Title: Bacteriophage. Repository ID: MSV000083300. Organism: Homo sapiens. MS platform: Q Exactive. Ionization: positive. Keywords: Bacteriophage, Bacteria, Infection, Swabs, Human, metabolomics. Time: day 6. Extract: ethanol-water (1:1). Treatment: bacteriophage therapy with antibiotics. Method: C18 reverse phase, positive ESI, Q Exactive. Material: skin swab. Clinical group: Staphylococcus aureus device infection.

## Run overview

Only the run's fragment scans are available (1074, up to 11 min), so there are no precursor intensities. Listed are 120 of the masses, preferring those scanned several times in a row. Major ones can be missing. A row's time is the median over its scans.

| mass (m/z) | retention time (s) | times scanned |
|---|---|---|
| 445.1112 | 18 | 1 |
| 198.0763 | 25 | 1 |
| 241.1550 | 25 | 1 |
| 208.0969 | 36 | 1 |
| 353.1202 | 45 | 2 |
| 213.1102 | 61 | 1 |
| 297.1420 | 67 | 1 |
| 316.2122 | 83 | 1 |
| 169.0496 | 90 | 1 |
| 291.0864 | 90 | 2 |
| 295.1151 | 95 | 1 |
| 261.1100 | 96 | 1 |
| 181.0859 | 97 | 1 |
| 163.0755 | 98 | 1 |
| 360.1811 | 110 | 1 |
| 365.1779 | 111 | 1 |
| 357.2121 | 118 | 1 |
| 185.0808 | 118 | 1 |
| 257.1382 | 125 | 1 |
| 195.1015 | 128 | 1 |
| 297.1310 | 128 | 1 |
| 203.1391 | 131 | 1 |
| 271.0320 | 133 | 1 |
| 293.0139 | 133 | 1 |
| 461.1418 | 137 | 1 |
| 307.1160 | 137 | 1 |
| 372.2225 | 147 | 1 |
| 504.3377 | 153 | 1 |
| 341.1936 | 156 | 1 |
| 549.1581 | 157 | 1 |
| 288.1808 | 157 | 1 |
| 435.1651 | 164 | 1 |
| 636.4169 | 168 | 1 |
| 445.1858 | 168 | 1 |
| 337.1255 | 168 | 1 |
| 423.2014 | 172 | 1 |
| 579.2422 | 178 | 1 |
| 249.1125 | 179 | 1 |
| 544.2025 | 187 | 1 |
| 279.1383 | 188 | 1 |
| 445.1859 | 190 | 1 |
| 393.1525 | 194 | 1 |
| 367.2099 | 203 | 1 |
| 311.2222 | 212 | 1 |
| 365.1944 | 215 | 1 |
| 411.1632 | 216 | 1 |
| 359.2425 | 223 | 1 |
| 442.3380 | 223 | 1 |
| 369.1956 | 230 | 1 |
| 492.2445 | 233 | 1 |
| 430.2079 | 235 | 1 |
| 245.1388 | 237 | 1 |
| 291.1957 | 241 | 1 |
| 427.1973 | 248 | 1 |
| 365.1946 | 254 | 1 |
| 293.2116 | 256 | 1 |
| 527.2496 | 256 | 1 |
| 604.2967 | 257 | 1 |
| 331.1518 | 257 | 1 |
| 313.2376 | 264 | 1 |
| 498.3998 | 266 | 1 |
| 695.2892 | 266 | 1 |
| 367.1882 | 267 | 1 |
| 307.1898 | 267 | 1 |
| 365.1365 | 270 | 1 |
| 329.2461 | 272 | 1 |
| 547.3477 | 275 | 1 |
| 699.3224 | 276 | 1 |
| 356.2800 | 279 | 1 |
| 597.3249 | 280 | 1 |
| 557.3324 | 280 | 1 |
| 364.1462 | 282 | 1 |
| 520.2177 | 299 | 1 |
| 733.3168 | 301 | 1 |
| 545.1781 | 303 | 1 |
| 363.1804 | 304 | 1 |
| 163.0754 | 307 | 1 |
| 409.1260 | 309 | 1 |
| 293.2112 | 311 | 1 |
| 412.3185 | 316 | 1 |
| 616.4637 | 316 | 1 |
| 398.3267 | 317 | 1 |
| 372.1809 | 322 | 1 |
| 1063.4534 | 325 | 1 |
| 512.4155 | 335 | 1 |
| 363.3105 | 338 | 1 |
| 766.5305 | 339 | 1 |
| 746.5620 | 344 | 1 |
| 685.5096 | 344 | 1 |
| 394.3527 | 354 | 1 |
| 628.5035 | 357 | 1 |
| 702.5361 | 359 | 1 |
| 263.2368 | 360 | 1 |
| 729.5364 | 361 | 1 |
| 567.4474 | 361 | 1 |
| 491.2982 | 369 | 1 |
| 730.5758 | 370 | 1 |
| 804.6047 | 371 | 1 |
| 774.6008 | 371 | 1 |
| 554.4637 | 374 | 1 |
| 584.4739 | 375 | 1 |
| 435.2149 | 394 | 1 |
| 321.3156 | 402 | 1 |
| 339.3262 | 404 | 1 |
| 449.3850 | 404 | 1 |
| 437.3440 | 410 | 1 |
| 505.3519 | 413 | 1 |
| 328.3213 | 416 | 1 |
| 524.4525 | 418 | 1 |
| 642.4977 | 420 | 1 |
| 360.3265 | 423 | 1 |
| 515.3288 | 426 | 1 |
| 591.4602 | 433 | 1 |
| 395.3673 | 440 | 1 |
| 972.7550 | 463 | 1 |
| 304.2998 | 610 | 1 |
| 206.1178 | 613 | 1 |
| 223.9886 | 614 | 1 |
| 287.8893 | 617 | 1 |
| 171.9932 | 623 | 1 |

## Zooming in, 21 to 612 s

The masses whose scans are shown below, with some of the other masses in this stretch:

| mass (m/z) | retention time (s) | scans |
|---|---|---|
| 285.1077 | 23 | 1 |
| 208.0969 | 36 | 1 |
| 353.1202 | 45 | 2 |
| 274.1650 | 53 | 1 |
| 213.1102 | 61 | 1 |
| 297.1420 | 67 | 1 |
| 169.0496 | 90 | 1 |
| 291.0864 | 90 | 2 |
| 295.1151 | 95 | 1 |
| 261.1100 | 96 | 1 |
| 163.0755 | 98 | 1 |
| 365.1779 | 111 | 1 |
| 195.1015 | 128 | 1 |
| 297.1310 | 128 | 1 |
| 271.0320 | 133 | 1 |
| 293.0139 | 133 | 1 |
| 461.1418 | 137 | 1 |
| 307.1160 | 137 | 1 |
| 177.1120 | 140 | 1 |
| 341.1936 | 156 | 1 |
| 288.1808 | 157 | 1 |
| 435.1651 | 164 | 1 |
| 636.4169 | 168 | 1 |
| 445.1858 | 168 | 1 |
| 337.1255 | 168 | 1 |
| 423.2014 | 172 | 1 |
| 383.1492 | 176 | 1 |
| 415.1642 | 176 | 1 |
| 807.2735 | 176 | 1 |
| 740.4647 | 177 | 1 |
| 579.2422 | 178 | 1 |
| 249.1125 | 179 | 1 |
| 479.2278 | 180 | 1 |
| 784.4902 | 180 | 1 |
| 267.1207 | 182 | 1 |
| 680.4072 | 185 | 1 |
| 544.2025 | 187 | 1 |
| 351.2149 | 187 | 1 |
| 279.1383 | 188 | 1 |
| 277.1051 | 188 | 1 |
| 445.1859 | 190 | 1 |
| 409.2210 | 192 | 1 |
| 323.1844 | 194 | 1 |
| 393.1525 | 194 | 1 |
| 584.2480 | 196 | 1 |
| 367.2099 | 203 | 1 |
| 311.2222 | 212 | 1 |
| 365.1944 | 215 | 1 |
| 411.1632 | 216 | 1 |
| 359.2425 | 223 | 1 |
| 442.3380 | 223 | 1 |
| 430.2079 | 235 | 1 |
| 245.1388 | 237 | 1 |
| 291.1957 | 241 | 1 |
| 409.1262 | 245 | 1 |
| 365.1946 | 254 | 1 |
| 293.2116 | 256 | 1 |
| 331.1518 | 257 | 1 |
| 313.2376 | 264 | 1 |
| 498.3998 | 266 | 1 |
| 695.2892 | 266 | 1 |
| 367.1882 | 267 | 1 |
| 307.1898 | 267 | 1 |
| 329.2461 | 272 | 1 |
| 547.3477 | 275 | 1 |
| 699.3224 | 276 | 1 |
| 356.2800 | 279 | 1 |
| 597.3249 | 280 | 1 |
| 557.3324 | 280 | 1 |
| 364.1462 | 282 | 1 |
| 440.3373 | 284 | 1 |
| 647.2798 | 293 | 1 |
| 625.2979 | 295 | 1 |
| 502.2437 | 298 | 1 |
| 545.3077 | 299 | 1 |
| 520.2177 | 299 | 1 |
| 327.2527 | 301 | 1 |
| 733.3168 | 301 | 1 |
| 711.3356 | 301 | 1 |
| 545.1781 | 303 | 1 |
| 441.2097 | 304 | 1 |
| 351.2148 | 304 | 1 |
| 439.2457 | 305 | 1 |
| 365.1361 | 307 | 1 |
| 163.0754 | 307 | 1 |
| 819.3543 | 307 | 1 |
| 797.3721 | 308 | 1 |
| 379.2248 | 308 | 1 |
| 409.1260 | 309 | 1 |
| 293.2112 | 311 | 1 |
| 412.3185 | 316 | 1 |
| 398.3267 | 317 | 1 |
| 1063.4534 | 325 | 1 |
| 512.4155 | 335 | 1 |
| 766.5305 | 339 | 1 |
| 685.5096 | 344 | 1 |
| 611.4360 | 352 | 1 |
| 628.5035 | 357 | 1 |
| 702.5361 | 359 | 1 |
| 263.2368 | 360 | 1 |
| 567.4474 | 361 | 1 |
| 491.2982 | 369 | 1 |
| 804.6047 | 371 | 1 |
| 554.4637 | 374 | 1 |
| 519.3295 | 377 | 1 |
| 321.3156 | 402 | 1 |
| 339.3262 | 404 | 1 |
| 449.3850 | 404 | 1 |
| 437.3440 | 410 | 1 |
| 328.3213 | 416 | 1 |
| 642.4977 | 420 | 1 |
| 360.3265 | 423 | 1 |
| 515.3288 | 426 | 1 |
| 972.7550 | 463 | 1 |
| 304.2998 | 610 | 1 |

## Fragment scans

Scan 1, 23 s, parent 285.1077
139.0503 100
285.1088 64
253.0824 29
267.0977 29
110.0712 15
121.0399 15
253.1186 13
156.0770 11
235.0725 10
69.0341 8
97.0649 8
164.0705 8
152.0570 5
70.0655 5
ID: Composition C12H17N2O6+; not identified further.
Peaks:
  285.1088: C12H17N2O6+ (precursor)
  267.0977: C12H15N2O5+ (H2O lost)
  253.0824: C11H13N2O5+ (CH4O lost)
  235.0725: C11H11N2O4+
  164.0705: C9H10NO2+
  139.0503: C6H7N2O2+
  121.0399: C6H5N2O+
  97.0649: C6H9O+
  70.0655: C4H8N+
  69.0341: C4H5O+

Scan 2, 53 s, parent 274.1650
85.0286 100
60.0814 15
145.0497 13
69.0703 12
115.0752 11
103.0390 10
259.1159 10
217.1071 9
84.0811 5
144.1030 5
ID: acylcarnitine; CAR 6:1;O; C13H23NO5; [M+H]+.
Peaks:
  217.1071: C10H17O5+ (C3H7N lost)
  145.0497: C6H9O4+
  144.1030: C7H14NO2+
  115.0752: C6H11O2+
  103.0390: C4H7O3+
  85.0286: C4H5O2+
  84.0811: C5H10N+
  69.0703: C5H9+
  60.0814: C3H10N+

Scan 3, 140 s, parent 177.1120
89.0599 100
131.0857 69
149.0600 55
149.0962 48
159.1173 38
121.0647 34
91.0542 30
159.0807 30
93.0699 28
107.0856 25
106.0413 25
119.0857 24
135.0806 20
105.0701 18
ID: Composition C8H17O4+; not identified further.

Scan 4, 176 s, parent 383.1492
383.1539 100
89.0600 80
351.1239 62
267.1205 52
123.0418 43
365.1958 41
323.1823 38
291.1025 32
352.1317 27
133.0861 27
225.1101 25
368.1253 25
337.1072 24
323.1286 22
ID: Ion formula probably C22H23O6+.
Peaks:
  383.1539: C22H23O6+ (precursor)
  368.1253: C21H20O6+•
  352.1317: C21H20O5+•
  351.1239: C21H19O5+ (CH4O lost)
  337.1072: C20H17O5+ (C2H6O lost)
  323.1286: C20H19O4+ (C2H4O2 lost)
  291.1025: C19H15O3+ (C3H8O3 lost)

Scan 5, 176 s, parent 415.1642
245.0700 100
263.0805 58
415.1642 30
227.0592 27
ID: Formula: undetermined. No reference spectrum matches.

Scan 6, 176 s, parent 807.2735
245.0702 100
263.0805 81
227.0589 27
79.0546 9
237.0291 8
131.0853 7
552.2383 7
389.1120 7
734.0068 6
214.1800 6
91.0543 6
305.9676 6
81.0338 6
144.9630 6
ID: By mass alone: 131.0853 C10H11+, 91.0543 C7H7+, 81.0338 C5H5O+, 79.0546 C6H7+. Formula: undetermined. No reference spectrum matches.

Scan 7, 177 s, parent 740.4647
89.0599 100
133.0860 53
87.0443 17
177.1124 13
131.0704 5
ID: [M+NH4]+ of C32H66O17, probably HO-PEG16-OH, OCCOCCOCCOCCOCCOCCOCCOCCOCCOCCOCCOCCOCCOCCOCCOCCO. Class: Organooxygen compounds.
Peaks:
  177.1124: C8H17O4+ (*CCOCCOCCOCCO)
  133.0860: C6H13O3+ (*CCOCCOCCO)
  131.0704: C6H11O3+
  89.0599: C4H9O2+ (*CCOCCO)
  87.0443: C4H7O2+
Possible structures for C32H66O17 [M+NH4]+ (probability):
  HO-PEG16-OH, OCCOCCOCCOCCOCCOCCOCCOCCOCCOCCOCCOCCOCCOCCOCCOCCO, p=0.84
  something else, p=0.16

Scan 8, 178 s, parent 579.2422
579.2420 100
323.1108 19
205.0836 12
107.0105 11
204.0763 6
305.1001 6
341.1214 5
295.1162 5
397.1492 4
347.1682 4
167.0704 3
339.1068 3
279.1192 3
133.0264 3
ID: C27H40NaO12+; most likely C27H40O12 as [M+Na]+. No structure assigned.
Peaks:
  579.2420: C27H40NaO12+ (precursor)
  397.1492: C19H25O9+
  347.1682: C14H28NaO8+
  341.1214: C14H22NaO8+
  339.1068: C16H19O8+
  323.1108: C14H20NaO7+
  305.1001: C14H18NaO6+
  295.1162: C13H20NaO6+
  205.0836: C10H14NaO3+
  204.0763: C10H13NaO3+•
  167.0704: C9H11O3+
  133.0264: C6H6NaO2+
  107.0105: C4H4NaO2+

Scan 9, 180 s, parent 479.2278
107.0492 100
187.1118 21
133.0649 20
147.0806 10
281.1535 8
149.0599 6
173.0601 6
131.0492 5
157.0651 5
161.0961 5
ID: Tentatively OCC1OC(OC(CCc2ccc(O)cc2)CC(O)CCc2ccc(O)cc2)C(O)C(O)C1O or a related isomer (C25H34O9, [M+H]+).
Peaks:
  281.1535: C19H21O2+
  187.1118: C13H15O+
  173.0601: C11H9O2+
  161.0961: C11H13O+
  157.0651: C11H9O+
  149.0599: C9H9O2+
  147.0806: C10H11O+
  133.0649: C9H9O+
  131.0492: C9H7O+
  107.0492: C7H7O+

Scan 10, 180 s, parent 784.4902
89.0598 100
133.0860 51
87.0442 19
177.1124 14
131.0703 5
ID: [M+NH4]+ of C34H70O18, probably HO-PEG17-OH, OCCOCCOCCOCCOCCOCCOCCOCCOCCOCCOCCOCCOCCOCCOCCOCCOCCO.
Peaks:
  177.1124: C8H17O4+ (*CCOCCOCCOCCO)
  133.0860: C6H13O3+ (*CCOCCOCCO)
  131.0703: C6H11O3+
  89.0598: C4H9O2+ (*CCOCCO)
  87.0442: C4H7O2+
Possible structures for C34H70O18 [M+NH4]+ (probability):
  HO-PEG17-OH, OCCOCCOCCOCCOCCOCCOCCOCCOCCOCCOCCOCCOCCOCCOCCOCCOCCO, p=0.87
  something else, p=0.13

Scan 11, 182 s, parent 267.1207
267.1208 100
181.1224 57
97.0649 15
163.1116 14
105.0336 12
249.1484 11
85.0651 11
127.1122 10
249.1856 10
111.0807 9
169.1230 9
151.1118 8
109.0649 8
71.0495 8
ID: C12H20NaO5+; most likely C12H20O5 as [M+Na]+. No structure assigned. This scan alone may not settle the call.
Peaks:
  267.1208: C12H20NaO5+ (precursor)
  181.1224: C11H17O2+ (CH3NaO3 lost)
  169.1230: C10H17O2+ (C2H3NaO3 lost)
  163.1116: C11H15O+
  151.1118: C10H15O+
  127.1122: C8H15O+
  111.0807: C7H11O+
  109.0649: C7H9O+
  105.0336: C7H5O+
  97.0649: C6H9O+
  85.0651: C5H9O+
  71.0495: C4H7O+

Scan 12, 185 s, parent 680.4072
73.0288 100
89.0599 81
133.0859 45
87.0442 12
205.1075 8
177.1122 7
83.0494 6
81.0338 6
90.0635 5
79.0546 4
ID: C29H62NO16+; most likely C29H58O16 as [M+NH4]+. No structure assigned. Class: Carboxylic acids and derivatives.
Peaks:
  205.1075: C9H17O5+
  177.1122: C8H17O4+
  133.0859: C6H13O3+
  89.0599: C4H9O2+
  87.0442: C4H7O2+
  83.0494: C5H7O+
  81.0338: C5H5O+
  79.0546: C6H7+
  73.0288: C3H5O2+
Possible structures for C29H58O16 [M+NH4]+ (probability):
  O=COCCOCCOCCOCCOCCOCCOCCOCCOCCOCCOCCOCCOCCOCCO (in silico), p=0.18
  O=C(O)CCOCCOCCOCCOCCOCCOCCOCCOCCOCCOCCOCCOCCOCCO, p=0.07
  COC(=O)COCCOCCOCCOCCOCCOCCOCCOCCOCCOCCOCCOCCOCCO, p=0.04
  something else, p=0.71

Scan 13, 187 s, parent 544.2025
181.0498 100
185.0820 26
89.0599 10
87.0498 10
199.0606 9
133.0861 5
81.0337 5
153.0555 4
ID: Tentatively COc1cc(C(=O)OCC2OC(Oc3cc(OC)c(OC)c(OC)c3)C(O)C(O)C2O)cc(OC)c1O or a related isomer (C24H30O13, [M+NH4]+).
Peaks:
  199.0606: C9H11O5+
  185.0820: C9H13O4+
  181.0498: C9H9O4+
  153.0555: C8H9O3+
  133.0861: C6H13O3+
  89.0599: C4H9O2+
  81.0337: C5H5O+
Possible structures for C24H30O13 [M+NH4]+ (probability):
  COc1cc(C(=O)OCC2OC(Oc3cc(OC)c(OC)c(OC)c3)C(O)C(O)C2O)cc(OC)c1O, p=0.38
  something else, p=0.62

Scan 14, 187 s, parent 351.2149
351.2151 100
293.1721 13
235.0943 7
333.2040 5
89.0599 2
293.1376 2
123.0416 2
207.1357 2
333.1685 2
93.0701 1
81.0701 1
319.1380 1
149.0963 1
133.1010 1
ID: C18H32NaO5+; most likely C18H32O5 as [M+Na]+. No structure assigned.
Peaks:
  351.2151: C18H32NaO5+ (precursor)
  333.2040: C18H30NaO4+ (H2O lost)
  293.1721: C15H26NaO4+ (C3H6O lost)
  235.0943: C11H16NaO4+
  207.1357: C11H20NaO2+
  149.0963: C10H13O+
  133.1010: C10H13+
  123.0416: C5H8NaO2+
  93.0701: C7H9+
  81.0701: C6H9+

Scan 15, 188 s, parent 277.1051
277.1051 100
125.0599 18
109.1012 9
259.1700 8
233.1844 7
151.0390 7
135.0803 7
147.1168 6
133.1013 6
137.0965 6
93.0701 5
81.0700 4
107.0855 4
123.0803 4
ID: C13H18NaO5+; most likely C13H18O5 as [M+Na]+. No structure assigned.
Peaks:
  277.1051: C13H18NaO5+ (precursor)
  151.0390: C8H7O3+
  147.1168: C11H15+
  137.0965: C9H13O+
  135.0803: C9H11O+
  133.1013: C10H13+
  125.0599: C7H9O2+
  123.0803: C8H11O+
  109.1012: C8H13+
  107.0855: C8H11+
  93.0701: C7H9+
  81.0700: C6H9+

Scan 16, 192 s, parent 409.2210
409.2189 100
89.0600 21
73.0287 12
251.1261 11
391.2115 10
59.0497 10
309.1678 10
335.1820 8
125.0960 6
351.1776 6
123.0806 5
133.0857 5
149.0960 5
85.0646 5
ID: Mass differences fit H2O to 391.2115. By mass alone: 149.0960 C10H13O+, 125.0960 C8H13O+, 123.0806 C8H11O+, 89.0600 C4H9O2+, 85.0646 C5H9O+, 73.0287 C3H5O2+, 59.0497 C3H7O+. Tentative formulas, best first: C20H34NaO7+, score 0.37. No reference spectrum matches.

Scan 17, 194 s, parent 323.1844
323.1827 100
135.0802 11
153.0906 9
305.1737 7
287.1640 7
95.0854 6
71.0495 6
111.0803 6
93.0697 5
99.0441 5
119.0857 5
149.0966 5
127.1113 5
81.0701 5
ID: Mass differences fit H2O to 305.1737, 2 H2O to 287.1640. By mass alone: 149.0966 C10H13O+, 119.0857 C9H11+, 111.0803 C7H11O+, 99.0441 C5H7O2+, 95.0854 C7H11+, 93.0697 C7H9+, 81.0701 C6H9+, 71.0495 C4H7O+. Formula: undetermined. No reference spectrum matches.

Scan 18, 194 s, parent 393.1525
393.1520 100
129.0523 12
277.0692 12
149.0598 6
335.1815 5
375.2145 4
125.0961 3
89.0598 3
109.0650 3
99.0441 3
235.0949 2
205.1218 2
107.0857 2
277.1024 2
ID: Ion formula probably C18H26NaO8+.
Peaks:
  393.1520: C18H26NaO8+ (precursor)
  277.0692: C12H14NaO6+
  235.0949: C11H16NaO4+
  205.1218: C13H17O2+
  149.0598: C9H9O2+
  129.0523: C4H10NaO3+
  125.0961: C8H13O+
  109.0650: C7H9O+
  107.0857: C8H11+
  99.0441: C5H7O2+
  89.0598: C4H9O2+

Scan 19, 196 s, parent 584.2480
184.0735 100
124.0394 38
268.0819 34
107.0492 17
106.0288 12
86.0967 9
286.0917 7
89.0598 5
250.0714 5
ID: By mass alone: 124.0394 C6H6NO2+, 107.0492 C7H7O+, 86.0967 C5H12N+. Tentative formulas, best first: C31H38NO10+, score 0.11. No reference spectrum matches.

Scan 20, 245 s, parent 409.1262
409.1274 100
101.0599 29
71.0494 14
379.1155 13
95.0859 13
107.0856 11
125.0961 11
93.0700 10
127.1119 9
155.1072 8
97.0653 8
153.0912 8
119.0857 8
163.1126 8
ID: Ion formula probably C21H22NaO7+.
Peaks:
  409.1274: C21H22NaO7+ (precursor)
  379.1155: C20H20NaO6+ (CH2O lost)
  163.1126: C11H15O+
  155.1072: C9H15O2+
  153.0912: C9H13O2+
  127.1119: C8H15O+
  125.0961: C8H13O+
  119.0857: C9H11+
  107.0856: C8H11+
  101.0599: C5H9O2+
  97.0653: C6H9O+
  95.0859: C7H11+
  93.0700: C7H9+
  71.0494: C4H7O+

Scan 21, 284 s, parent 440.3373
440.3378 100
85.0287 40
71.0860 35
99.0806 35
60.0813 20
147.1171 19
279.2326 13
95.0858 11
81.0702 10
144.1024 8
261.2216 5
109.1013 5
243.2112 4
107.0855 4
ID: Level 3: CAR 18:2;O | C25H45NO5 | [M+H]+.
Peaks:
  440.3378: C25H46NO5+ (precursor)
  279.2326: C18H31O2+
  261.2216: C18H29O+
  147.1171: C11H15+
  144.1024: C7H14NO2+
  109.1013: C8H13+
  107.0855: C8H11+
  99.0806: C6H11O+
  95.0858: C7H11+
  85.0287: C4H5O2+
  81.0702: C6H9+
  71.0860: C5H11+
  60.0813: C3H10N+

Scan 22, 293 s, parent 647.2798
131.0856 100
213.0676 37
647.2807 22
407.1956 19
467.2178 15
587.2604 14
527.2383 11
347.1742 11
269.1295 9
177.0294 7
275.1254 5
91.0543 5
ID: Mass differences fit C2H4O2 to 587.2604, C6H12O6 to 467.2178. By mass alone: 131.0856 C10H11+. Formula: undetermined. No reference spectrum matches.

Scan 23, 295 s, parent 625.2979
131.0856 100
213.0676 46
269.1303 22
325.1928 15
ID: By mass alone: 131.0856 C10H11+. Tentative formulas, best first: C33H46NaO10+, score 0.27. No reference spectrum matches.

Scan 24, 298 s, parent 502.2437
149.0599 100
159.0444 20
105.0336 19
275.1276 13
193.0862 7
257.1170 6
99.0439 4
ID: Ion formula probably C27H36NO8+.
Peaks:
  275.1276: C16H19O4+
  257.1170: C16H17O3+
  193.0862: C11H13O3+
  159.0444: C10H7O2+
  149.0599: C9H9O2+
  105.0336: C7H5O+
  99.0439: C5H7O2+

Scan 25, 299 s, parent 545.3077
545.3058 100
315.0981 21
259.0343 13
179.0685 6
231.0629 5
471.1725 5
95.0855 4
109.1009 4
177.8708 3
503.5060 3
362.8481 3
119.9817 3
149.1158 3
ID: By mass alone: 109.1009 C8H13+, 95.0855 C7H11+. Formula: undetermined. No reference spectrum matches.

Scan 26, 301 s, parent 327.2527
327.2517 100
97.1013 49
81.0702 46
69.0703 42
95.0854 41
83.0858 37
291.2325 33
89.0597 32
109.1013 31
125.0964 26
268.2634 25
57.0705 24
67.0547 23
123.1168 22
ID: Ion formula probably C19H35O4+.
Peaks:
  327.2517: C19H35O4+ (precursor)
  291.2325: C19H31O2+ (2 H2O lost)
  125.0964: C8H13O+
  123.1168: C9H15+
  109.1013: C8H13+
  97.1013: C7H13+
  95.0854: C7H11+
  83.0858: C6H11+
  81.0702: C6H9+
  69.0703: C5H9+
  67.0547: C5H7+
  57.0705: C4H9+

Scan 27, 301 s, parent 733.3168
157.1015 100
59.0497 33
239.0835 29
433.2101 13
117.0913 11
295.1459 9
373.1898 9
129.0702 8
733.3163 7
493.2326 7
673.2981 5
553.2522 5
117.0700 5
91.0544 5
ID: By mass alone: 157.1015 C12H13+, 129.0702 C10H9+, 117.0913 C6H13O2+, 59.0497 C3H7O+. Formula: undetermined. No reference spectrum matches.

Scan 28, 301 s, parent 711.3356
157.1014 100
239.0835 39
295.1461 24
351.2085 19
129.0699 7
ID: By mass alone: 157.1014 C12H13+, 129.0699 C10H9+. Tentative formulas, best first: C32H56O15P+, score 0.29; C37H52NaO12+, score 0.18. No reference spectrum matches.

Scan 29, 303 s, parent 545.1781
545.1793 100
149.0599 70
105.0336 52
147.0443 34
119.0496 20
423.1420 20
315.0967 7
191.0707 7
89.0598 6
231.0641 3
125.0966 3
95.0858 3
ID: By mass alone: 89.0598 C4H9O2+. Tentative formulas, best first: C27H33N2O6S2+, score 0.13. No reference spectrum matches.

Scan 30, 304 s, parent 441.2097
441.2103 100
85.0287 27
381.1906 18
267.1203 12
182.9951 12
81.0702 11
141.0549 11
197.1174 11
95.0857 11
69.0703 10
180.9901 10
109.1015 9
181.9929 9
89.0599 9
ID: C20H34NaO9+; most likely C20H34O9 as [M+Na]+. No structure assigned.
Peaks:
  441.2103: C20H34NaO9+ (precursor)
  381.1906: C20H29O7+
  267.1203: C12H20NaO5+
  197.1174: C11H17O3+
  141.0549: C7H9O3+
  109.1015: C8H13+
  95.0857: C7H11+
  89.0599: C4H9O2+
  85.0287: C4H5O2+
  81.0702: C6H9+
  69.0703: C5H9+

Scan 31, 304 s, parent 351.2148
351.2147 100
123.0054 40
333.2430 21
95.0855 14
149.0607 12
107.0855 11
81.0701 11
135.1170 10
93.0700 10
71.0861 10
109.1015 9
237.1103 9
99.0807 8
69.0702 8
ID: Ion formula probably C18H32NaO5+. The call may need more than this one scan.
Peaks:
  351.2147: C18H32NaO5+ (precursor)
  237.1103: C11H18NaO4+
  149.0607: C9H9O2+
  135.1170: C10H15+
  123.0054: C4H4NaO3+
  109.1015: C8H13+
  107.0855: C8H11+
  99.0807: C6H11O+
  95.0855: C7H11+
  93.0700: C7H9+
  81.0701: C6H9+
  71.0861: C5H11+
  69.0702: C5H9+

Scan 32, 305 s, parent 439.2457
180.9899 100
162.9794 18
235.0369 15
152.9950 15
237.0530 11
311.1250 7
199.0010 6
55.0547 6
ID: C20H40O8P+; most likely C20H39O8P as [M+H]+. No structure assigned.
Peaks:
  311.1250: C12H24O7P+
  237.0530: C8H14O6P+
  235.0369: C8H12O6P+
  199.0010: C4H8O7P+
  180.9899: C4H6O6P+
  162.9794: C4H4O5P+
  152.9950: C3H6O5P+
  55.0547: C4H7+
Possible structures for C20H39O8P [M+H]+ (probability):
  CCCCOC(=O)C(CC(=O)OCCCCO)P(=O)(OCCCC)OCCCC (in silico), p=0.12
  CCCCOC(=O)C(CC(=O)OCC(O)CC)P(=O)(OCCCC)OCCCC (in silico), p=0.03
  something else, p=0.85

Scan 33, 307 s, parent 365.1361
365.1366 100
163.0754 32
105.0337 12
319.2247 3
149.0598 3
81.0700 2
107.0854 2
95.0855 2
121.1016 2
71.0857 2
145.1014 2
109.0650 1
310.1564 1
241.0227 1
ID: Tentatively Di(propylene glycol) dibenzoate, CC(COCC(C)OC(=O)c1ccccc1)OC(=O)c1ccccc1 (C20H22O5, [M+Na]+).
Peaks:
  365.1366: C20H22NaO5+ (precursor)
  163.0754: C10H11O2+
  149.0598: C9H9O2+
  145.1014: C11H13+
  121.1016: C9H13+
  109.0650: C7H9O+
  107.0854: C8H11+
  105.0337: C7H5O+
  95.0855: C7H11+
  81.0700: C6H9+
  71.0857: C5H11+
Possible structures for C20H22O5 [M+Na]+ (probability):
  Di(propylene glycol) dibenzoate, CC(COCC(C)OC(=O)c1ccccc1)OC(=O)c1ccccc1, p=0.53
  3-(3-benzoyloxypropoxy)propyl benzoate, O=C(OCCCOCCCOC(=O)c1ccccc1)c1ccccc1, p=0.07
  something else, p=0.40

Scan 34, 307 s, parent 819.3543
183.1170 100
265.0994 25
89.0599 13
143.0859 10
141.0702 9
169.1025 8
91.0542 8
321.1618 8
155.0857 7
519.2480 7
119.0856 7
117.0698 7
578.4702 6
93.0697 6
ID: By mass alone: 155.0857 C12H11+, 143.0859 C11H11+, 141.0702 C11H9+, 119.0856 C9H11+, 117.0698 C9H9+, 93.0697 C7H9+, 91.0542 C7H7+, 89.0599 C4H9O2+. Formula: undetermined. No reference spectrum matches.

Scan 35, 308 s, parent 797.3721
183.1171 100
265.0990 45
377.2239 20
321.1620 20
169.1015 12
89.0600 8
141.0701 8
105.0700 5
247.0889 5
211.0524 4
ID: By mass alone: 169.1015 C13H13+, 141.0701 C11H9+, 105.0700 C8H9+, 89.0600 C4H9O2+. Formula: undetermined. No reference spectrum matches.

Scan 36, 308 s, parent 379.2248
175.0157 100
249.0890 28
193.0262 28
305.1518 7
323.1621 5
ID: Tentative formulas, best first: C18H36O6P+, score 0.67; C23H32NaO3+, score 0.11. If right, neutral C18H35O6P, [M+H]+. Assuming C18H36O6P+: peaks explained: 323.1621 C14H28O6P+, 305.1518 C14H26O5P+, 249.0890 C10H18O5P+, 193.0262 C6H10O5P+, 175.0157 C6H8O4P+. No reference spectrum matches.

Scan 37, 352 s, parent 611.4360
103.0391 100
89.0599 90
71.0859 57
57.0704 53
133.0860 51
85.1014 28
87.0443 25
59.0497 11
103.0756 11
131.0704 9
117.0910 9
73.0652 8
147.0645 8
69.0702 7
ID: Tentatively CCCCCCCCCCCCCOCCOCCOCCOCCOCCOCCOCCOCCOCC(=O)O or a related isomer (C31H62O11, [M+H]+).
Peaks:
  147.0645: C6H11O4+
  133.0860: C6H13O3+
  131.0704: C6H11O3+
  117.0910: C6H13O2+
  103.0756: C5H11O2+
  103.0391: C4H7O3+
  89.0599: C4H9O2+
  87.0443: C4H7O2+
  85.1014: C6H13+
  73.0652: C4H9O+
  71.0859: C5H11+
  69.0702: C5H9+
  59.0497: C3H7O+
  57.0704: C4H9+

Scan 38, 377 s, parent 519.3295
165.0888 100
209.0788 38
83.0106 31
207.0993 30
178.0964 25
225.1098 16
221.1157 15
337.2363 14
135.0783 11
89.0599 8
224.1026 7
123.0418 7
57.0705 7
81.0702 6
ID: By mass alone: 89.0599 C4H9O2+, 81.0702 C6H9+, 57.0705 C4H9+. Tentative formulas, best first: C28H48NaO7+, score 0.28. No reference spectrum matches.

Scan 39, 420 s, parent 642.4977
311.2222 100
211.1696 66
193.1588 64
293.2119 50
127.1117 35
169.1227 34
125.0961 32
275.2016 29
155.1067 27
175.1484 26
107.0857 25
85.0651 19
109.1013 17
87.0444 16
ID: By mass alone: 169.1227 C10H17O2+, 155.1067 C9H15O2+, 127.1117 C8H15O+, 125.0961 C8H13O+, 109.1013 C8H13+, 107.0857 C8H11+, 87.0444 C4H7O2+, 85.0651 C5H9O+. Formula: undetermined. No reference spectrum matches.

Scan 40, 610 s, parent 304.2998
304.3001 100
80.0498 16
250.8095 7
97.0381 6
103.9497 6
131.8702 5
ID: Composition C21H38N+; not identified further.

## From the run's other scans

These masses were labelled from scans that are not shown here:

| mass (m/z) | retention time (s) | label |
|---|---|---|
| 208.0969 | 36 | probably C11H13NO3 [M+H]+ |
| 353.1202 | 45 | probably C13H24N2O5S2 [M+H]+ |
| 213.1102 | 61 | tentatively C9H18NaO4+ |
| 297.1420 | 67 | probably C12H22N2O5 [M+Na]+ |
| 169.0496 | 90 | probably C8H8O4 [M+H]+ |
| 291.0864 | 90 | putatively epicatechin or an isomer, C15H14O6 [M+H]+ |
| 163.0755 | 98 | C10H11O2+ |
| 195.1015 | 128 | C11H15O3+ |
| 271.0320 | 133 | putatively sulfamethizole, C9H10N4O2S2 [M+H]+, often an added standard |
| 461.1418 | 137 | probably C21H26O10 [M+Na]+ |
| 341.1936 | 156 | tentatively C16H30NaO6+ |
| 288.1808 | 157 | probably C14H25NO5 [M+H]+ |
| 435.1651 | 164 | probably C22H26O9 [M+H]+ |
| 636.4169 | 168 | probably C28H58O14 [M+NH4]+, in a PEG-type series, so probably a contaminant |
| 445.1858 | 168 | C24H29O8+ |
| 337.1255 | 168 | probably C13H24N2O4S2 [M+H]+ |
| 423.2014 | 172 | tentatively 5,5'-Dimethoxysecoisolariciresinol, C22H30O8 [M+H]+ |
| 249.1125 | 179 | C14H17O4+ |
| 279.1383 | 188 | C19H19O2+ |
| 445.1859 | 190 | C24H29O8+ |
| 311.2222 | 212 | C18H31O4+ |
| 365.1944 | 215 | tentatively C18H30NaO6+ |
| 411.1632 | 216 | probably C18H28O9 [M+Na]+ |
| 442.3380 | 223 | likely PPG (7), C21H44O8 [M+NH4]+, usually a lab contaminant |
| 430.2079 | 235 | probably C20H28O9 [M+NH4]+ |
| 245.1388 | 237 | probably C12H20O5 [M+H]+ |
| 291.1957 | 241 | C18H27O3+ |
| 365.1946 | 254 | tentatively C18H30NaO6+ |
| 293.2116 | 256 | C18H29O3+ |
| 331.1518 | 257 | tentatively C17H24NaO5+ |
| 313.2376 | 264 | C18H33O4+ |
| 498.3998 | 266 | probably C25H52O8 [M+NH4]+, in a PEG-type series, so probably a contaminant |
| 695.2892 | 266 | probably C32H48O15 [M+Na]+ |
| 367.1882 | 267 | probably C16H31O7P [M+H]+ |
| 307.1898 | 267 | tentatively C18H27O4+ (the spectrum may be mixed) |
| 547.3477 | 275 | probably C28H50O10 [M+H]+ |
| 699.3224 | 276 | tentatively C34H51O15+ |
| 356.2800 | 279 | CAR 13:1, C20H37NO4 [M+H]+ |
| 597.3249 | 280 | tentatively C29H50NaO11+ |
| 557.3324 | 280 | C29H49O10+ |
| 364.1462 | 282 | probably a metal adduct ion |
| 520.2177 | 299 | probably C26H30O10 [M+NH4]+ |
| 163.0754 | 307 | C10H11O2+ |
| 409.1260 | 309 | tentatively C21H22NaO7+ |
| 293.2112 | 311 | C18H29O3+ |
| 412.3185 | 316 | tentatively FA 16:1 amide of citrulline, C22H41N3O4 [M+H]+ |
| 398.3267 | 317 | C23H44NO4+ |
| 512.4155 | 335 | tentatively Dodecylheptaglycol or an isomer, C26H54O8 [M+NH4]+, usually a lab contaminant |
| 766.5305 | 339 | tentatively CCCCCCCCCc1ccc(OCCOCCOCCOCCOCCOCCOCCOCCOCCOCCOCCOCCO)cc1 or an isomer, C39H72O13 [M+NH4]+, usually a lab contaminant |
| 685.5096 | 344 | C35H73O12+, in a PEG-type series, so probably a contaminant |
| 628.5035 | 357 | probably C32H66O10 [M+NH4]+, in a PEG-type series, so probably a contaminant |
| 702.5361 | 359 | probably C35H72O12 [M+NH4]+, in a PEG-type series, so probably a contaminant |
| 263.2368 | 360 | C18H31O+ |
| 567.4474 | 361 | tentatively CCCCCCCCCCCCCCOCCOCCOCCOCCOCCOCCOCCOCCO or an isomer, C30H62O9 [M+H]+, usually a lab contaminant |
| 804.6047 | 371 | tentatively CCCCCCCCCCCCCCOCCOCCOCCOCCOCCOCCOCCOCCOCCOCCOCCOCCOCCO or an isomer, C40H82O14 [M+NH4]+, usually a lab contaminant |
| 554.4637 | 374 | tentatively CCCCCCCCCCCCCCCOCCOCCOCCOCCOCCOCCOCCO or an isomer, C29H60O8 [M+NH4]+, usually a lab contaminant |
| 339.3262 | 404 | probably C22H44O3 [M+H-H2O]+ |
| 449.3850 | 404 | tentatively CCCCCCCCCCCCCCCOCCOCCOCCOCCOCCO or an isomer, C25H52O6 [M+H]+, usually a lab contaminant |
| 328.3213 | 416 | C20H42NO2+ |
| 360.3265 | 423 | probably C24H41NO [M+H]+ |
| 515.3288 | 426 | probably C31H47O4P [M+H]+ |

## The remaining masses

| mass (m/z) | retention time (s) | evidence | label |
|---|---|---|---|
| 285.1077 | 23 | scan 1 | C12H17N2O6+ |
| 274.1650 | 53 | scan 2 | CAR 6:1;O, C13H23NO5 [M+H]+ |
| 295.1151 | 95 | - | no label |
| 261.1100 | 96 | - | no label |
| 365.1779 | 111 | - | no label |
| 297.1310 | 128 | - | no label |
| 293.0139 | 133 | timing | probably [M+Na]+ of the molecule that gives 271.0320 (putatively sulfamethizole), often an added standard |
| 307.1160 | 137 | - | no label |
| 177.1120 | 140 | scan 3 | probably C8H17O4+ |
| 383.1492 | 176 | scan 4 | tentatively C22H23O6+ |
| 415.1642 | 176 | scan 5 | no label |
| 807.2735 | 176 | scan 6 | no label |
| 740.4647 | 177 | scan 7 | likely HO-PEG16-OH, C32H66O17 [M+NH4]+, usually a lab contaminant |
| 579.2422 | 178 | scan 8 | probably C27H40O12 [M+Na]+ |
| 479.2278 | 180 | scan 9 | tentatively OCC1OC(OC(CCc2ccc(O)cc2)CC(O)CCc2ccc(O)cc2)C(O)C(O)C1O or an isomer, C25H34O9 [M+H]+ |
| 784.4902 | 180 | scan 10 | likely HO-PEG17-OH, C34H70O18 [M+NH4]+, usually a lab contaminant |
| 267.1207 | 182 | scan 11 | probably C12H20O5 [M+Na]+ |
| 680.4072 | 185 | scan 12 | probably C29H58O16 [M+NH4]+ |
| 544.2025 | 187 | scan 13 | tentatively COc1cc(C(=O)OCC2OC(Oc3cc(OC)c(OC)c(OC)c3)C(O)C(O)C2O)cc(OC)c1O or an isomer, C24H30O13 [M+NH4]+ |
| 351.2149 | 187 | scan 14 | probably C18H32O5 [M+Na]+ |
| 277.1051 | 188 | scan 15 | probably C13H18O5 [M+Na]+ |
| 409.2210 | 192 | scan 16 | no label |
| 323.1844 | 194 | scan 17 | no label |
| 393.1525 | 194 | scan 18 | tentatively C18H26NaO8+ |
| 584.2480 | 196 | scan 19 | no label |
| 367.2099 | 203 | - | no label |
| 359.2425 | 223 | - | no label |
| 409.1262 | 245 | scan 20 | tentatively C21H22NaO7+ |
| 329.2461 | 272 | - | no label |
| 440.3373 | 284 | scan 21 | CAR 18:2;O, C25H45NO5 [M+H]+ |
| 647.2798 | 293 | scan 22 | no label |
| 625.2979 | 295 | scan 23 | no label |
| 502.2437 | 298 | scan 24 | tentatively C27H36NO8+ |
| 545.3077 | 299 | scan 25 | no label |
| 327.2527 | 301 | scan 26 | tentatively C19H35O4+ |
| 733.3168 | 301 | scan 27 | no label |
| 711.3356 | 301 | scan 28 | no label |
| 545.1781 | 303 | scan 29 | no label |
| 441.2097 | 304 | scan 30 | probably C20H34O9 [M+Na]+ |
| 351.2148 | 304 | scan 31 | tentatively C18H32NaO5+ |
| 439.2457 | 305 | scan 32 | probably C20H39O8P [M+H]+ |
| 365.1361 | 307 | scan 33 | tentatively Di(propylene glycol) dibenzoate, C20H22O5 [M+Na]+, usually a lab contaminant |
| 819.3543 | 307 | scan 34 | no label |
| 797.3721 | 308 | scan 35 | no label |
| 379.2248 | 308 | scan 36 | no label |
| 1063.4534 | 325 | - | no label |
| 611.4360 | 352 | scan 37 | tentatively CCCCCCCCCCCCCOCCOCCOCCOCCOCCOCCOCCOCCOCC(=O)O or an isomer, C31H62O11 [M+H]+, usually a lab contaminant |
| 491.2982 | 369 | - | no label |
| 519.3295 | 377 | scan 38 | no label |
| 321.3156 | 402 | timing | probably [M+H-2H2O]+ of the molecule that gives 339.3262 (C22H44O3) |
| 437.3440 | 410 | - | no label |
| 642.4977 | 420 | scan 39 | no label |
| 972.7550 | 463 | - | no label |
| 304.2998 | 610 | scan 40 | probably C21H38N+ |

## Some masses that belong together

- At 133 s, 2 masses probably come from one molecule, putatively sulfamethizole (C9H10N4O2S2), often an added standard: 271.0320 [M+H]+ and 293.0139 [M+Na]+.
- At 404 s, 2 masses probably come from one molecule, C22H44O3: 339.3262 [M+H-H2O]+ and 321.3156 [M+H-2H2O]+.